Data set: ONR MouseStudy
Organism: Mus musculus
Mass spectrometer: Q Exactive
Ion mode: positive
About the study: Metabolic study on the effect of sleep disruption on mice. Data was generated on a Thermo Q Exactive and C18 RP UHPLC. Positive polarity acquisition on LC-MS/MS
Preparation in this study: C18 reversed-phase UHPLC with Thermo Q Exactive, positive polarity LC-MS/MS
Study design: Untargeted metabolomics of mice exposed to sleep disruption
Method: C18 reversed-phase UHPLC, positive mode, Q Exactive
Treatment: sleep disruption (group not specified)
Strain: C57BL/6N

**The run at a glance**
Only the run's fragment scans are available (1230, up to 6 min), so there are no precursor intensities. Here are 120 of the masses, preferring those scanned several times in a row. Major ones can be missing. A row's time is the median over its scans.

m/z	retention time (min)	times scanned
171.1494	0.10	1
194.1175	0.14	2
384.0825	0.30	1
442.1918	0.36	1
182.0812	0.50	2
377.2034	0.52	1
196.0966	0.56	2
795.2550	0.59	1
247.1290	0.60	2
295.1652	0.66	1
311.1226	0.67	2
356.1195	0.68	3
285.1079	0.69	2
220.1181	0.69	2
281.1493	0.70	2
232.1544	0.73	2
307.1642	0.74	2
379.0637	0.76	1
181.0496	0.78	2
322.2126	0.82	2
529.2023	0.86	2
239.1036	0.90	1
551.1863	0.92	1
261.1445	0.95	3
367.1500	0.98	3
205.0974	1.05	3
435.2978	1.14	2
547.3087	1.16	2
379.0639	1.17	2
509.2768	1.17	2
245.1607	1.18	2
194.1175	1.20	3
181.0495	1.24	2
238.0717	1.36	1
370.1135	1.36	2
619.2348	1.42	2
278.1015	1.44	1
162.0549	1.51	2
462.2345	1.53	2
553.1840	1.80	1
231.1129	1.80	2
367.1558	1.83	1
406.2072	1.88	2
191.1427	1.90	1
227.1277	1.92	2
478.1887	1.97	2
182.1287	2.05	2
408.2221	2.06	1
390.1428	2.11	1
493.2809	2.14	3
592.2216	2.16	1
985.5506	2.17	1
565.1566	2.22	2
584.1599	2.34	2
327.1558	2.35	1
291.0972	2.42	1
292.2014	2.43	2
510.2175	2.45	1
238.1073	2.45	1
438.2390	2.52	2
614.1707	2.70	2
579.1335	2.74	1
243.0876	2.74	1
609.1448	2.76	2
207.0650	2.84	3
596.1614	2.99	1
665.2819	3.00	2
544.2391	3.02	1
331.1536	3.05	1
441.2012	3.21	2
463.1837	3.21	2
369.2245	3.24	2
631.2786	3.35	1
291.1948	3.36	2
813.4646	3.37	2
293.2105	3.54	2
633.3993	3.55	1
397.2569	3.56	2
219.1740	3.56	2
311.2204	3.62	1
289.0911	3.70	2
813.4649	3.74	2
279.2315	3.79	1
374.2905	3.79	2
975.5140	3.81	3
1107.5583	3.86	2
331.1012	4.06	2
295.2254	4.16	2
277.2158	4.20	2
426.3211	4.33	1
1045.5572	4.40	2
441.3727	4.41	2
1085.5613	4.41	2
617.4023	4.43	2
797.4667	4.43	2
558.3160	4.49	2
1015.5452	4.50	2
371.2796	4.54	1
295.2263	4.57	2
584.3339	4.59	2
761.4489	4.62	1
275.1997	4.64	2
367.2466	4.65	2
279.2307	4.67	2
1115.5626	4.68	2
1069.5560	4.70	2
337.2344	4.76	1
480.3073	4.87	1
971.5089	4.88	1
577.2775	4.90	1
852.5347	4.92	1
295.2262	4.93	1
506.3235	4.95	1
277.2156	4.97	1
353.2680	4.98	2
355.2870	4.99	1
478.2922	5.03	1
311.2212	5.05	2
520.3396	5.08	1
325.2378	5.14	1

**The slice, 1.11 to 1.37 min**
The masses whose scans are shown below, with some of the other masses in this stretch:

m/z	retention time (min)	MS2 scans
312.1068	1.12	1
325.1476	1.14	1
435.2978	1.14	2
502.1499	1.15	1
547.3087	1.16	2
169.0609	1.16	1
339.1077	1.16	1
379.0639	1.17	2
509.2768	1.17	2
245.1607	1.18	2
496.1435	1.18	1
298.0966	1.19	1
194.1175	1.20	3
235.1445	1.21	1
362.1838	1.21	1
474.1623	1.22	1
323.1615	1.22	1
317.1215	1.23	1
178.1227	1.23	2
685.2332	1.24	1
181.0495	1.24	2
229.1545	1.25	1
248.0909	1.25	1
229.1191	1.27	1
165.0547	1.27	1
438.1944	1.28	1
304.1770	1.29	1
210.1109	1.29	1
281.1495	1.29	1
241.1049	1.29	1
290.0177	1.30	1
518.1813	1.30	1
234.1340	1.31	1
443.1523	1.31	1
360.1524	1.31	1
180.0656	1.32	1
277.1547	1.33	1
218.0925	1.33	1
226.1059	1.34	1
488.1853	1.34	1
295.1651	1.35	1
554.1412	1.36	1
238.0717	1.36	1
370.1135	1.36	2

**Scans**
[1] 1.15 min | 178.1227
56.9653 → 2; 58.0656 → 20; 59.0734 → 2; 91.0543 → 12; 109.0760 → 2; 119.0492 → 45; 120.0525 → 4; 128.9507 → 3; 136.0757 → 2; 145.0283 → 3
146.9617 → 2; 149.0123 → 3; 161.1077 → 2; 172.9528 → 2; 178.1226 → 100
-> [M]+ of C11H16NO, probably trimethyl(phenacyl)azanium, C[N+](C)(C)CC(=O)c1ccccc1. A better scan would help confirm this. Confidence 0.72.
Chance of each structure for C11H16NO [M]+:
- trimethyl(phenacyl)azanium, C[N+](C)(C)CC(=O)c1ccccc1: 0.72
- not listed: 0.28
Annotated peaks:
- 58.0656 = C3H8N+ dimethyliminium
- 91.0543 = C7H7+
- 119.0492 = C8H7O+ (piece *CC(=O)c1ccccc1)
- 136.0757 = C8H10NO+
- 178.1226 = C11H16NO+ precursor

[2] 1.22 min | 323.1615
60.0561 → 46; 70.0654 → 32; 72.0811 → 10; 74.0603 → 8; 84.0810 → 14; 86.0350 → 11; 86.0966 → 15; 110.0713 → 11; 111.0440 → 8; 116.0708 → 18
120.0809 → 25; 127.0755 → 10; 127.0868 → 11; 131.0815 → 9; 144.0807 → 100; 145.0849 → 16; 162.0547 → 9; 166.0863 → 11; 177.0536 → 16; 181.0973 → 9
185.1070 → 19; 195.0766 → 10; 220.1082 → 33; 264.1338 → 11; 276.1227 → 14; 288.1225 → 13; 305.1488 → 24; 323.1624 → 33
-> Likely formula C16H22N2O5 ([M+H]+, ion C16H23N2O5+). A better scan would help confirm this. Confidence 0.78.
Chance of each structure for C16H22N2O5 [M+H]+:
- OCC1OC(O)C(NCCc2c[nH]c3ccccc23)C(O)C1O (in silico): 0.05
- NCCc1cn(C2OC(CO)C(O)C(O)C2O)c2ccccc12: 0.05
- not listed: 0.90
Annotated peaks:
- 70.0654 = C4H8N+
- 72.0811 = C4H10N+
- 74.0603 = C3H8NO+
- 84.0810 = C5H10N+
- 86.0966 = C5H12N+
- 111.0440 = C6H7O2+
- 116.0708 = C5H10NO2+
- 120.0809 = C8H10N+
- 127.0755 = C7H11O2+
- 127.0868 = C6H11N2O+
- 131.0815 = C5H11N2O2+
- 144.0807 = C10H10N+
- 162.0547 = C9H8NO2+
- 166.0863 = C9H12NO2+
- 177.0536 = C10H9O3+
- 181.0973 = C9H13N2O2+
- 185.1070 = C12H13N2+
- 195.0766 = C9H11N2O3+
- 220.1082 = C13H16O3+•
- 276.1227 = C15H18NO4+
- 288.1225 = C16H18NO4+
- 305.1488 = C16H21N2O4+
- 323.1624 = C16H23N2O5+ precursor

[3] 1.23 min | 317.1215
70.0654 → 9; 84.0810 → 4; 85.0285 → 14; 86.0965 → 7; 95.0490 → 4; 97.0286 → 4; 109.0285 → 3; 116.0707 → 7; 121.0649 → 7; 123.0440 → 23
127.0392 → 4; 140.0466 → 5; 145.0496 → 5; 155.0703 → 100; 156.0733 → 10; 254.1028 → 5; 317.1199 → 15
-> Likely formula C14H20O8 ([M+H]+, ion C14H21O8+). Confidence 0.76.
Annotated peaks:
- 85.0285 = C4H5O2+
- 95.0490 = C6H7O+
- 97.0286 = C5H5O2+
- 121.0649 = C8H9O+
- 123.0440 = C7H7O2+
- 145.0496 = C6H9O4+
- 155.0703 = C8H11O3+
- 317.1199 = C14H21O8+ precursor

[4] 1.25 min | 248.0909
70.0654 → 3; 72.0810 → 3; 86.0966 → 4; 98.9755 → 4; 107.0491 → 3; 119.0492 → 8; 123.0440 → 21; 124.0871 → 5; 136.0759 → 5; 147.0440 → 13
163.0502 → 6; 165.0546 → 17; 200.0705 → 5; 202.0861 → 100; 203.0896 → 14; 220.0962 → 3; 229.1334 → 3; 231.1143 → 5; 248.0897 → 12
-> Likely formula C13H13NO4 ([M+H]+, ion C13H14NO4+). Confidence 0.84.
Chance of each structure for C13H13NO4 [M+H]+:
- 2-(but-2-ynoylamino)-3-(4-hydroxyphenyl)propanoic acid, CC#CC(=O)NC(Cc1ccc(O)cc1)C(=O)O: 0.40
- not listed: 0.60
Annotated peaks:
- 119.0492 = C8H7O+
- 123.0440 = C7H7O2+
- 136.0759 = C8H10NO+
- 147.0440 = C9H7O2+
- 165.0546 = C9H9O3+
- 200.0705 = C12H10NO2+
- 202.0861 = C12H12NO2+
- 248.0897 = C13H14NO4+ precursor

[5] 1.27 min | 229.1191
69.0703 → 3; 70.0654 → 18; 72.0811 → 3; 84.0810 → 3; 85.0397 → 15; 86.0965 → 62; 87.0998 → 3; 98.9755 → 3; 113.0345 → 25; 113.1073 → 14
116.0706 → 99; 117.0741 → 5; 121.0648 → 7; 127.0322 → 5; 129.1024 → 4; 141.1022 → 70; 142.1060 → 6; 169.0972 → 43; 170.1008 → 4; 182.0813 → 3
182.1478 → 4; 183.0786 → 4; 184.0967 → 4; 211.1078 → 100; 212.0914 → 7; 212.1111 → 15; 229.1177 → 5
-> The ion is C10H17N2O4+. Confidence 0.91. Likely class: Carboxylic acids and derivatives.
Annotated peaks:
- 70.0654 = C4H8N+
- 85.0397 = C3H5N2O+
- 86.0965 = C5H12N+
- 113.0345 = C4H5N2O2+
- 113.1073 = C6H13N2+
- 116.0706 = C5H10NO2+
- 121.0648 = C8H9O+
- 141.1022 = C7H13N2O+
- 169.0972 = C8H13N2O2+
- 211.1078 = C10H15N2O3+
- 212.0914 = C10H14NO4+
- 229.1177 = C10H17N2O4+ precursor

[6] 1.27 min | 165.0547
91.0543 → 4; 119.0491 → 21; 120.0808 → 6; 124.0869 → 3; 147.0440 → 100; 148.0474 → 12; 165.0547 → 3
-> The ion is C9H9O3+. Confidence 1.00. Likely class: Cinnamic acids and derivatives.
Annotated peaks:
- 119.0491 = C8H7O+
- 147.0440 = C9H7O2+
- 165.0547 = C9H9O3+ precursor

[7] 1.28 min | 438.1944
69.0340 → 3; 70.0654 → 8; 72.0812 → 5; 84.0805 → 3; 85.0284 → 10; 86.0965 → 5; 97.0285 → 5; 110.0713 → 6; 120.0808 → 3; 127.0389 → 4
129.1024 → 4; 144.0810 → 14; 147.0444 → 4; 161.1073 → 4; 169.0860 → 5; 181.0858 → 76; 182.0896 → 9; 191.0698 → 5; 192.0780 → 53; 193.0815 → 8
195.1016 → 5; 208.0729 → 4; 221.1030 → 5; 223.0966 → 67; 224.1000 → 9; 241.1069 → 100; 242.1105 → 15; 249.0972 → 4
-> Likely formula C18H28O11 ([M+NH4]+, ion C18H32NO11+). Confidence 0.97.
Annotated peaks:
- 85.0284 = C4H5O2+
- 97.0285 = C5H5O2+
- 169.0860 = C9H13O3+
- 181.0858 = C10H13O3+
- 191.0698 = C11H11O3+
- 192.0780 = C11H12O3+•
- 195.1016 = C11H15O3+
- 221.1030 = C9H17O6+
- 223.0966 = C12H15O4+
- 241.1069 = C12H17O5+
- 249.0972 = C10H17O7+

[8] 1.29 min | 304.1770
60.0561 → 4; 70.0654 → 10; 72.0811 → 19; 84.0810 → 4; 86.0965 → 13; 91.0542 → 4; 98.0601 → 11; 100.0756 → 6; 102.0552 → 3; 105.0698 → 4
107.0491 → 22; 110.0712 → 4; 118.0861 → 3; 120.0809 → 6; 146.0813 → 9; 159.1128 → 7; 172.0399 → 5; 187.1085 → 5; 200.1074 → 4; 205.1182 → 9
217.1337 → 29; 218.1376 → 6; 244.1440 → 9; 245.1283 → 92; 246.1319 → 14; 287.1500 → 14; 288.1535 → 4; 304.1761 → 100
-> Likely N=C(N)NCCCC1NC(=O)C(Cc2ccccc2)NC1=O or a close isomer (C15H21N5O2, [M+H]+). Confidence 0.73. Likely class: Carboxylic acids and derivatives.
Annotated peaks:
- 70.0654 = C4H8N+
- 72.0811 = C4H10N+
- 84.0810 = C5H10N+
- 86.0965 = C5H12N+
- 91.0542 = C7H7+
- 98.0601 = C5H8NO+
- 100.0756 = C5H10NO+
- 105.0698 = C8H9+
- 107.0491 = C7H7O+
- 120.0809 = C8H10N+
- 159.1128 = C7H15N2O2+
- 172.0399 = C10H6NO2+
- 200.1074 = C13H14NO+
- 217.1337 = C13H17N2O+
- 244.1440 = C14H18N3O+
- 245.1283 = C14H17N2O2+
- 287.1500 = C15H19N4O2+
- 304.1761 = C15H22N5O2+ precursor

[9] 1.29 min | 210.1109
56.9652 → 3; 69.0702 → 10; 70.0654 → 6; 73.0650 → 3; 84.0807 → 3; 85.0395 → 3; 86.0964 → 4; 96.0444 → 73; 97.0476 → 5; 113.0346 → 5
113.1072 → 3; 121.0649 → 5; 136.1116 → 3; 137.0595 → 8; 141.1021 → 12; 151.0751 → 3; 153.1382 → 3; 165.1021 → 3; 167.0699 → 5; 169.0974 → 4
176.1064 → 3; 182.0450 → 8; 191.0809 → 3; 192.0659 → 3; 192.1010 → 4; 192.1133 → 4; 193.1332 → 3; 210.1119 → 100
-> Likely formula C11H15NO3 ([M+H]+, ion C11H16NO3+). Confidence 0.83.
Annotated peaks:
- 69.0702 = C5H9+
- 70.0654 = C4H8N+
- 73.0650 = C4H9O+
- 84.0807 = C5H10N+
- 86.0964 = C5H12N+
- 96.0444 = C5H6NO+
- 121.0649 = C8H9O+
- 137.0595 = C8H9O2+
- 167.0699 = C9H11O3+
- 192.1010 = C11H14NO2+
- 210.1119 = C11H16NO3+ precursor

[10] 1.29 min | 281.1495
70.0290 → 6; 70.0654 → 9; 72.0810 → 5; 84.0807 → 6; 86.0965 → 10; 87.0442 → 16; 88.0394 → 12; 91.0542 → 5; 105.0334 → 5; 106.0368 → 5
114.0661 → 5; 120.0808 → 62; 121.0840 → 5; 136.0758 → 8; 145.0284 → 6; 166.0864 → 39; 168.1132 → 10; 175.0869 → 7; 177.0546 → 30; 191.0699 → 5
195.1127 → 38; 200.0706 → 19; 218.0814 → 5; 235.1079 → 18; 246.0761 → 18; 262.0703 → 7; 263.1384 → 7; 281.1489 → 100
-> Ion formula probably C14H21N2O4+. Confidence 0.53.
Annotated peaks:
- 70.0290 = C3H4NO+
- 70.0654 = C4H8N+
- 72.0810 = C4H10N+
- 84.0807 = C5H10N+
- 86.0965 = C5H12N+
- 87.0442 = C4H7O2+
- 88.0394 = C3H6NO2+
- 91.0542 = C7H7+
- 105.0334 = C7H5O+
- 120.0808 = C8H10N+
- 136.0758 = C8H10NO+
- 145.0284 = C9H5O2+
- 166.0864 = C9H12NO2+
- 175.0869 = C10H11N2O+
- 177.0546 = C10H9O3+
- 191.0699 = C11H11O3+
- 195.1127 = C10H15N2O2+
- 200.0706 = C12H10NO2+
- 218.0814 = C12H12NO3+
- 235.1079 = C12H15N2O3+
- 263.1384 = C14H19N2O3+
- 281.1489 = C14H21N2O4+ precursor

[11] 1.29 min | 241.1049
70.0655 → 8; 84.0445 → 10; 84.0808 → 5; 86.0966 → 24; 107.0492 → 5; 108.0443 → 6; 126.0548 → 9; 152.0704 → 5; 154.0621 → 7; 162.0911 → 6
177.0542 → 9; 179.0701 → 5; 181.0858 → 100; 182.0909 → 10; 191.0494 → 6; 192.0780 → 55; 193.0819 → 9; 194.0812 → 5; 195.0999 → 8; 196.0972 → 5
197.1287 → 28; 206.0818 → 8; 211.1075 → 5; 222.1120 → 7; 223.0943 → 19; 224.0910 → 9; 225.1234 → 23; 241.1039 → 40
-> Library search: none. No confident formula. Losses from the precursor: H2O to 223.0943. Fragments with one fitting formula: 86.0966 C5H12N+, 84.0808 C5H10N+, 84.0445 C4H6NO+, 70.0655 C4H8N+. Possible markers: 86.0966 (leucine or isoleucine immonium).

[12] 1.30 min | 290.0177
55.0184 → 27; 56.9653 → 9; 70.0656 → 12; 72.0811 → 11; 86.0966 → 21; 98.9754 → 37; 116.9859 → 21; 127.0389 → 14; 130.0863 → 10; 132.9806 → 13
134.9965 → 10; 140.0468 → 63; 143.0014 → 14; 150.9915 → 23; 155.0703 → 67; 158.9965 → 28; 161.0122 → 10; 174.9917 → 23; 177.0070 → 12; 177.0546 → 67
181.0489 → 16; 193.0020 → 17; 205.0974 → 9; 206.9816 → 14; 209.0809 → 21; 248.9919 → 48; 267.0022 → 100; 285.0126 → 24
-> Probably not a sample metabolite as such: calcium adduct ion, CaC8H12NO8+. Confidence 0.52.

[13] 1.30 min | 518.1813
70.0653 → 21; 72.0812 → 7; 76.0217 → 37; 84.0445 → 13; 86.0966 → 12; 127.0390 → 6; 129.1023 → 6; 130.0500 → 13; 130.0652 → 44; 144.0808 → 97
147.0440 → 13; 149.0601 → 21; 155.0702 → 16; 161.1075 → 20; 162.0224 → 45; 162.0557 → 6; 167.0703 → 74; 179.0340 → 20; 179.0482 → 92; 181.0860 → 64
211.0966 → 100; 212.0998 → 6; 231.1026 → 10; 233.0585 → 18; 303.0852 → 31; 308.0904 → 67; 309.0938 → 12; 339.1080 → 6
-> Likely formula C21H31N3O10S ([M+H]+, ion C21H32N3O10S+). Confidence 0.95. Likely class: Carboxylic acids and derivatives.
Chance of each structure for C21H31N3O10S [M+H]+:
- COc1cc(C(CCO)SCC(NC(=O)CCC(N)C(=O)O)C(=O)NCC(=O)O)cc(OC)c1O (in silico): 0.16
- COc1cc(C(SCC(NC(=O)CCC(N)C(=O)O)C(=O)NCC(=O)O)C(C)O)cc(OC)c1O (in silico): 0.03
- not listed: 0.81
Annotated peaks:
- 70.0653 = C4H8N+
- 72.0812 = C4H10N+
- 76.0217 = C2H6NS+
- 84.0445 = C4H6NO+
- 86.0966 = C5H12N+
- 127.0390 = C6H7O3+
- 129.1023 = C6H13N2O+
- 130.0500 = C5H8NO3+
- 130.0652 = C9H8N+
- 144.0808 = C10H10N+
- 147.0440 = C9H7O2+
- 149.0601 = C9H9O2+
- 155.0702 = C8H11O3+
- 161.1075 = C10H13N2+
- 162.0224 = C5H8NO3S+
- 162.0557 = C9H8NO2+
- 167.0703 = C9H11O3+
- 179.0340 = C9H7O4+
- 181.0860 = C10H13O3+
- 211.0966 = C11H15O4+
- 231.1026 = C14H15O3+
- 339.1080 = C16H19O8+

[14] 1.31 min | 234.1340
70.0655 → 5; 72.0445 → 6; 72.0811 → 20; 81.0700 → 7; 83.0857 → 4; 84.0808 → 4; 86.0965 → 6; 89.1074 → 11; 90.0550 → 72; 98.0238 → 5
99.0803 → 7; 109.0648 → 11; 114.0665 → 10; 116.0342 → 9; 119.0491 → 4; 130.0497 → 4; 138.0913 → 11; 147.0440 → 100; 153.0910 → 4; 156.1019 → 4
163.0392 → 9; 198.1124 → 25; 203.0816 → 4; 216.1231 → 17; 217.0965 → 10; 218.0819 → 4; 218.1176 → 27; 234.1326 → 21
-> Likely formula C10H19NO5 ([M+H]+, ion C10H20NO5+). Confidence 0.95.
Chance of each structure for C10H19NO5 [M+H]+:
- CC(O)C(C)(C)C(O)C(=O)NCCC(=O)O: 0.48
- not listed: 0.52
Annotated peaks:
- 70.0655 = C4H8N+
- 72.0445 = C3H6NO+
- 72.0811 = C4H10N+
- 81.0700 = C6H9+
- 86.0965 = C5H12N+
- 90.0550 = C3H8NO2+
- 98.0238 = C4H4NO2+
- 99.0803 = C6H11O+
- 109.0648 = C7H9O+
- 116.0342 = C4H6NO3+
- 130.0497 = C5H8NO3+
- 138.0913 = C8H12NO+
- 198.1124 = C10H16NO3+
- 216.1231 = C10H18NO4+
- 234.1326 = C10H20NO5+ precursor

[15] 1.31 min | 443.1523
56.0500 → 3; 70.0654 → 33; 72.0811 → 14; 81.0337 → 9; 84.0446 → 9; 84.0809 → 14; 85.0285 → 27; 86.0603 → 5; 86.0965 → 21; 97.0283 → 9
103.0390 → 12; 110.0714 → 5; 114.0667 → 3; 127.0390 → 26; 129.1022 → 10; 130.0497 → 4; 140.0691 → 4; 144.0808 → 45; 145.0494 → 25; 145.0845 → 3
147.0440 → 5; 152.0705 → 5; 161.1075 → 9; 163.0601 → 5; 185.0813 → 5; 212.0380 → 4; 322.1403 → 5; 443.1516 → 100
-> Elutes with scan 7, and the two masses fit one molecule, C18H28O11, as [M+NH4]+ there and [M+Na]+ here. From this scan alone: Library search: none. Tentative formulas, best first: C16H23N6O9+ 0.25. Fragments with one fitting formula: 161.1075 C10H13N2+, 144.0808 C10H10N+, 130.0497 C5H8NO3+, 103.0390 C4H7O3+, 86.0965 C5H12N+, 86.0603 C4H8NO+, 85.0285 C4H5O2+, 84.0809 C5H10N+, 84.0446 C4H6NO+, 72.0811 C4H10N+, 70.0654 C4H8N+, 56.0500 C3H6N+. Possible markers: 86.0965 (leucine or isoleucine immonium), 84.0809 (lysine or pipecolate immonium), 84.0446 (glutamate or glutamine fragment).

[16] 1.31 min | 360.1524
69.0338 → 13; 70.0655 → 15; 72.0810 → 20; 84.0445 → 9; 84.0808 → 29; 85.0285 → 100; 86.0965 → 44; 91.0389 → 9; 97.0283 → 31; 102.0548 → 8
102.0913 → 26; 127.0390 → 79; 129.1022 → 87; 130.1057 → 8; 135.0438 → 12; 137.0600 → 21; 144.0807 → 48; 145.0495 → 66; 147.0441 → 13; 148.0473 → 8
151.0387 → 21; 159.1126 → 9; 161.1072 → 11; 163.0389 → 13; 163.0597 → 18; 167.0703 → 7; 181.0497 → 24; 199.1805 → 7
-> Ion formula probably C18H22N3O5+. A better scan would help confirm this. Confidence 0.67.
Annotated peaks:
- 69.0338 = C4H5O+
- 70.0655 = C4H8N+
- 72.0810 = C4H10N+
- 84.0445 = C4H6NO+
- 84.0808 = C5H10N+
- 85.0285 = C4H5O2+
- 86.0965 = C5H12N+
- 91.0389 = C3H7O3+
- 97.0283 = C5H5O2+
- 102.0548 = C4H8NO2+
- 102.0913 = C5H12NO+
- 127.0390 = C6H7O3+
- 129.1022 = C6H13N2O+
- 135.0438 = C8H7O2+
- 137.0600 = C8H9O2+
- 144.0807 = C10H10N+
- 145.0495 = C6H9O4+
- 147.0441 = C9H7O2+
- 151.0387 = C8H7O3+
- 159.1126 = C7H15N2O2+
- 161.1072 = C10H13N2+
- 163.0389 = C9H7O3+
- 163.0597 = C6H11O5+
- 167.0703 = C9H11O3+
- 181.0497 = C9H9O4+

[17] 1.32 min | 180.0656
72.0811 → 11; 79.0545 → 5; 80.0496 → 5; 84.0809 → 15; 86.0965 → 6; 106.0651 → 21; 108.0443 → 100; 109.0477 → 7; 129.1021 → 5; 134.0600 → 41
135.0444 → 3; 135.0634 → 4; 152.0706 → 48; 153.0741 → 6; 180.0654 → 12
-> The ion is C9H10NO3+. Confidence 1.00.
Annotated peaks:
- 79.0545 = C6H7+
- 80.0496 = C5H6N+
- 106.0651 = C7H8N+
- 108.0443 = C6H6NO+
- 134.0600 = C8H8NO+
- 152.0706 = C8H10NO2+
- 180.0654 = C9H10NO3+ precursor

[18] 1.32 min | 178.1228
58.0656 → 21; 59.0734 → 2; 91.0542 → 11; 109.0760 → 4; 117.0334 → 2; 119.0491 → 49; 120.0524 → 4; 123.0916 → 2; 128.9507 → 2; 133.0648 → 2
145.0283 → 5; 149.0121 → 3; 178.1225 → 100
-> The ion is C11H16NO+. A better scan would help confirm this. Confidence 0.98.
Chance of each structure for C11H16NO [M]+:
- (2-formylphenyl)methyl-trimethylazanium, C[N+](C)(C)Cc1ccccc1C=O: 0.14
- trimethyl(phenacyl)azanium, C[N+](C)(C)CC(=O)c1ccccc1: 0.08
- (3-formylphenyl)methyl-trimethylazanium, C[N+](C)(C)Cc1cccc(C=O)c1: 0.05
- not listed: 0.73
Annotated peaks:
- 58.0656 = C3H8N+
- 91.0542 = C7H7+
- 119.0491 = C8H7O+
- 178.1225 = C11H16NO+ precursor

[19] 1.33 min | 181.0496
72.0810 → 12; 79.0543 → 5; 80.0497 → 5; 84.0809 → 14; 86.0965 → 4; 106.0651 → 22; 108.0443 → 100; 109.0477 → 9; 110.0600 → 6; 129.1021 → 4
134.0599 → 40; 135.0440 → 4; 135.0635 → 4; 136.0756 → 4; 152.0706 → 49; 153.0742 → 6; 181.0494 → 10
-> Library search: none. No confident formula. Fragments with one fitting formula: 79.0543 C6H7+.

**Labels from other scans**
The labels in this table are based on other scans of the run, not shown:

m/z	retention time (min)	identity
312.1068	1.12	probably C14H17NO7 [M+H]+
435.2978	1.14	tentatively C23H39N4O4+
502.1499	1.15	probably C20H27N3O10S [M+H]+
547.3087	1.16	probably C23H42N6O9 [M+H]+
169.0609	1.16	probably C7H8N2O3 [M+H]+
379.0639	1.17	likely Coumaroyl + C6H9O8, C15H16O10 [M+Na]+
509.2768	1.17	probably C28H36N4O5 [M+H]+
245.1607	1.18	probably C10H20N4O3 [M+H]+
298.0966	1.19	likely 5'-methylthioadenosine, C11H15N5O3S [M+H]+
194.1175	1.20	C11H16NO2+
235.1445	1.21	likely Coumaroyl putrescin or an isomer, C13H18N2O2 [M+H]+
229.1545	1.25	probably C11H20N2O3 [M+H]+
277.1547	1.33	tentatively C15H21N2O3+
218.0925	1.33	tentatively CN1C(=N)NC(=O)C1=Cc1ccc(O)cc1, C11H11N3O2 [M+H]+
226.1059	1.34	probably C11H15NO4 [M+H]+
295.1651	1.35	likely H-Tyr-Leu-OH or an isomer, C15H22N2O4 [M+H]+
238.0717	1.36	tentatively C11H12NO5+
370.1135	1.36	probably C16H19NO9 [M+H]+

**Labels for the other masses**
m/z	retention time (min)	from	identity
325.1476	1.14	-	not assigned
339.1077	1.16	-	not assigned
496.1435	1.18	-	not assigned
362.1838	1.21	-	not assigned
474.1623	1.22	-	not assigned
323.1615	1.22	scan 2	probably C16H22N2O5 [M+H]+
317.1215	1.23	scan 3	probably C14H20O8 [M+H]+
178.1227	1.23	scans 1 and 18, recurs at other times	likely trimethyl(phenacyl)azanium, C11H16NO [M]+ (perhaps background, or a peak's tail)
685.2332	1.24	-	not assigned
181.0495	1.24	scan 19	not assigned
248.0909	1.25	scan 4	probably C13H13NO4 [M+H]+
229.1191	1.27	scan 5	C10H17N2O4+
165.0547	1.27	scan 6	C9H9O3+
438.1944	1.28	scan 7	probably C18H28O11 [M+NH4]+
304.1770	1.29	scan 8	likely N=C(N)NCCCC1NC(=O)C(Cc2ccccc2)NC1=O or an isomer, C15H21N5O2 [M+H]+
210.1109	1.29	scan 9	probably C11H15NO3 [M+H]+
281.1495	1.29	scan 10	tentatively C14H21N2O4+
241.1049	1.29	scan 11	not assigned
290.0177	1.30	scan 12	probably a calcium adduct ion
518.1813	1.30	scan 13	probably C21H31N3O10S [M+H]+
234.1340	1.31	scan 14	probably C10H19NO5 [M+H]+
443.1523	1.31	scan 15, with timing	probably [M+Na]+ of the molecule that gives 438.1944 (C18H28O11)
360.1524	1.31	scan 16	tentatively C18H22N3O5+
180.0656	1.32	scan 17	C9H10NO3+
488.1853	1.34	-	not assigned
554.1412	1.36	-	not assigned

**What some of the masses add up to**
- At 1.28 min, 2 masses probably come from one molecule, C18H28O11: 438.1944 [M+NH4]+ and 443.1523 [M+Na]+.